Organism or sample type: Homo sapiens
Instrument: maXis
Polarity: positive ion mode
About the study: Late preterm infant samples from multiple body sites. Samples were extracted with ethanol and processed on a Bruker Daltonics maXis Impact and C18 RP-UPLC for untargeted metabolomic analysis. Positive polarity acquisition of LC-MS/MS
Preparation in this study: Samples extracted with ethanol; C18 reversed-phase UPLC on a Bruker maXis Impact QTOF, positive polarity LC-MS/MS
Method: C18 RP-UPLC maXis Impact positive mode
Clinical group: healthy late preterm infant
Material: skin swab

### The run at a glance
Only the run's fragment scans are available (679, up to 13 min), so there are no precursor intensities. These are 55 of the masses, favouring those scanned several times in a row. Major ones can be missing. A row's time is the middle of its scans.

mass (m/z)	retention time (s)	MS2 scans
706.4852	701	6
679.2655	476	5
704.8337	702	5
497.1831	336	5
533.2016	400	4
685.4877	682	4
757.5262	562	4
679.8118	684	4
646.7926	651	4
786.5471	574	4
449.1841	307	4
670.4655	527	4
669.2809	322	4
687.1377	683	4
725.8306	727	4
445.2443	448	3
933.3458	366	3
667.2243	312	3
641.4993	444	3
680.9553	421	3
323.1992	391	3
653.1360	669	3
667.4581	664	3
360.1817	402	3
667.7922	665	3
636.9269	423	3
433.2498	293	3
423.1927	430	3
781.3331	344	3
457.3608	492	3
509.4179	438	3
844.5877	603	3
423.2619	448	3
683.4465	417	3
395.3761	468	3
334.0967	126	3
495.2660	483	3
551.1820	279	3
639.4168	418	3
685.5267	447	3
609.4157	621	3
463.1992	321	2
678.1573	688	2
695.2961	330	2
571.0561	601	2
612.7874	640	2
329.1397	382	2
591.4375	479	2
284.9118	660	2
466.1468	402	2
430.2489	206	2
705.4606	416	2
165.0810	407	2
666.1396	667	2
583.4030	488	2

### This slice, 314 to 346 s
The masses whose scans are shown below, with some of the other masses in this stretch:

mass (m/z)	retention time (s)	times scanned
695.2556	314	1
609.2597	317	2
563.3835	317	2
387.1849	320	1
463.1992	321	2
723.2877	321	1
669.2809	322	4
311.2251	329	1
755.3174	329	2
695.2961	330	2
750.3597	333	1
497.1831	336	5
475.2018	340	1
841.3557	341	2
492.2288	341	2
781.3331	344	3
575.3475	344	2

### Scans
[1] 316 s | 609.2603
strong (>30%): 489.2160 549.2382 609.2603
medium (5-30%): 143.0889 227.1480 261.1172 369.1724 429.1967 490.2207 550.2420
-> Ion C28H42NaO13+, likely [M+Na]+ of C28H42O13; structure open. This scan alone may not settle the call. Estimated probability 0.86.
Assigned peaks: 429.1967 = C17H33O12+; 369.1724 = C15H29O10+

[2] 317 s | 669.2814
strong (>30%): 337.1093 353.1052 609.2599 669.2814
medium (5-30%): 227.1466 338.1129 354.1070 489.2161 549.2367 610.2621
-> Ion formula probably C30H46NaO15+. Estimated probability 0.69.

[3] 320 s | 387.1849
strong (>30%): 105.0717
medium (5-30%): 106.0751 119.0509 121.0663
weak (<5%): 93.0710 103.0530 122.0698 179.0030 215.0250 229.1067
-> [M+H]+ of C22H26O6; best candidate, uncertain: Cc1ccc(C2OC3COC(c4ccc(C)cc4)OC3C(C(O)CO)O2)cc1. Estimated probability 0.51.
Candidates for C22H26O6 [M+H]+, with the chance of each: Cc1ccc(C2OC3COC(c4ccc(C)cc4)OC3C(C(O)CO)O2)cc1 0.51; Cc1ccc(C2OCC(C3OC(c4ccc(C)cc4)OC3C(O)CO)O2)cc1 0.05; Cc1ccc(C2OCC(C(O)C(O)C3COC(c4ccc(C)cc4)O3)O2)cc1 0.04; not listed 0.40
Assigned peaks: 121.0663 = C8H9O+; 119.0509 = C8H7O+; 105.0717 = C8H9+; 103.0530 = C8H7+; 93.0710 = C7H9+

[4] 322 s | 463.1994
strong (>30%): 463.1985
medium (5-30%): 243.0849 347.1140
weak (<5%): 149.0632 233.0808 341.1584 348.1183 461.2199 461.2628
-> Ion C22H32NaO9+, likely [M+Na]+ of C22H32O9; structure open. This scan alone may not settle the call. Estimated probability 0.75.
Assigned peaks: 463.1985 = C22H32NaO9+ precursor; 347.1140 = C16H20NaO7+

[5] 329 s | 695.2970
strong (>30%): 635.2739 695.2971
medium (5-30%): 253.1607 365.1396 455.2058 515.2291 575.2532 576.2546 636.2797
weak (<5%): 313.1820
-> Ion formula probably C32H48NaO15+. This scan alone may not settle the call. Estimated probability 0.73.
Assigned peaks: 695.2971 = C32H48NaO15+ precursor; 313.1820 = C20H25O3+; 253.1607 = C18H21O+

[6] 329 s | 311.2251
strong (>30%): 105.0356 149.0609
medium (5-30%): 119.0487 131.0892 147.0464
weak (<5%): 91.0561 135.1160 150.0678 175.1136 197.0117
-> Ion formula probably C18H31O4+. This scan alone may not settle the call. Estimated probability 0.88.
Assigned peaks: 149.0609 = C9H9O2+; 119.0487 = C8H7O+; 105.0356 = C7H5O+; 91.0561 = C7H7+

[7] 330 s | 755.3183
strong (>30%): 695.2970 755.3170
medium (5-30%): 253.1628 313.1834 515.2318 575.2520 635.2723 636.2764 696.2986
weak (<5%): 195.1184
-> Ion formula probably C34H52NaO17+. Estimated probability 0.67.
Assigned peaks: 755.3170 = C34H52NaO17+ precursor; 253.1628 = C11H25O6+; 195.1184 = C15H15+

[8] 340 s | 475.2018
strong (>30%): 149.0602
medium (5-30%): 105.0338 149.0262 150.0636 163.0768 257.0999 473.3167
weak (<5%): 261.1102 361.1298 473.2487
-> Ion C25H31O9+, likely [M+H]+ of C25H30O9; structure open. Estimated probability 0.85. Likely class: Benzene and substituted derivatives. This ion alone may not settle the call.
Assigned peaks: 261.1102 = C15H17O4+; 257.0999 = C12H17O6+; 163.0768 = C10H11O2+; 149.0602 = C9H9O2+; 105.0338 = C7H5O+

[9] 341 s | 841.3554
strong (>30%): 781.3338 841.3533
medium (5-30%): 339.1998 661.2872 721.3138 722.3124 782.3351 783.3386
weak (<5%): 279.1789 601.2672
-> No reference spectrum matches. No confident formula. Neutral losses: C2H4O2 to 781.3338, C6H12O6 to 661.2872.

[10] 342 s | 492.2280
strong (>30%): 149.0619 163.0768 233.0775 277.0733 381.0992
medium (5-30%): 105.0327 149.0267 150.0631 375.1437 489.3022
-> Elutes with scan 8, and the two masses fit one molecule, C25H30O9, as [M+H]+ there and [M+NH4]+ here. The ion is then C25H34NO9+.
Assigned peaks: 375.1437 = C20H23O7+; 277.0733 = C14H13O6+; 163.0768 = C10H11O2+; 149.0619 = C9H9O2+; 105.0327 = C7H5O+

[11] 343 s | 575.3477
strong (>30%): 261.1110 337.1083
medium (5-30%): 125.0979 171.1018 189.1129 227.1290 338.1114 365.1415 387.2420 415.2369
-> Ion formula probably C29H51O11+. This scan alone may not settle the call. Estimated probability 0.68.
Assigned peaks: 415.2369 = C21H35O8+; 387.2420 = C20H35O7+; 365.1415 = C15H25O10+; 261.1110 = C15H17O4+; 227.1290 = C12H19O4+; 189.1129 = C9H17O4+; 171.1018 = C9H15O3+; 125.0979 = C8H13O+

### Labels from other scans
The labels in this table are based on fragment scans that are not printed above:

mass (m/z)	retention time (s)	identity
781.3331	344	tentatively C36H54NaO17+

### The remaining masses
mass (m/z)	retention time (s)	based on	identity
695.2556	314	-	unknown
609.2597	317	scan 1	probably C28H42O13 [M+Na]+
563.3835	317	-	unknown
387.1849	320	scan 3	tentatively Cc1ccc(C2OC3COC(c4ccc(C)cc4)OC3C(C(O)CO)O2)cc1, C22H26O6 [M+H]+
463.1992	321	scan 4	probably C22H32O9 [M+Na]+
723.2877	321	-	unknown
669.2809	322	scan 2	tentatively C30H46NaO15+
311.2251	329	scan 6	tentatively C18H31O4+
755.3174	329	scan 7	tentatively C34H52NaO17+
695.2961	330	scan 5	tentatively C32H48NaO15+
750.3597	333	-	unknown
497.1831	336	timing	probably [M+Na]+ of the molecule that gives 475.2018 (C25H30O9)
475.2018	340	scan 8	probably C25H30O9 [M+H]+
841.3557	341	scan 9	unknown
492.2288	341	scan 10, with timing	probably [M+NH4]+ of the molecule that gives 475.2018 (C25H30O9)
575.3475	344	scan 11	tentatively C29H51O11+

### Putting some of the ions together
- At 340 s, 3 masses probably come from one molecule, C25H30O9: 475.2018 [M+H]+, 497.1831 [M+Na]+ and 492.2288 [M+NH4]+.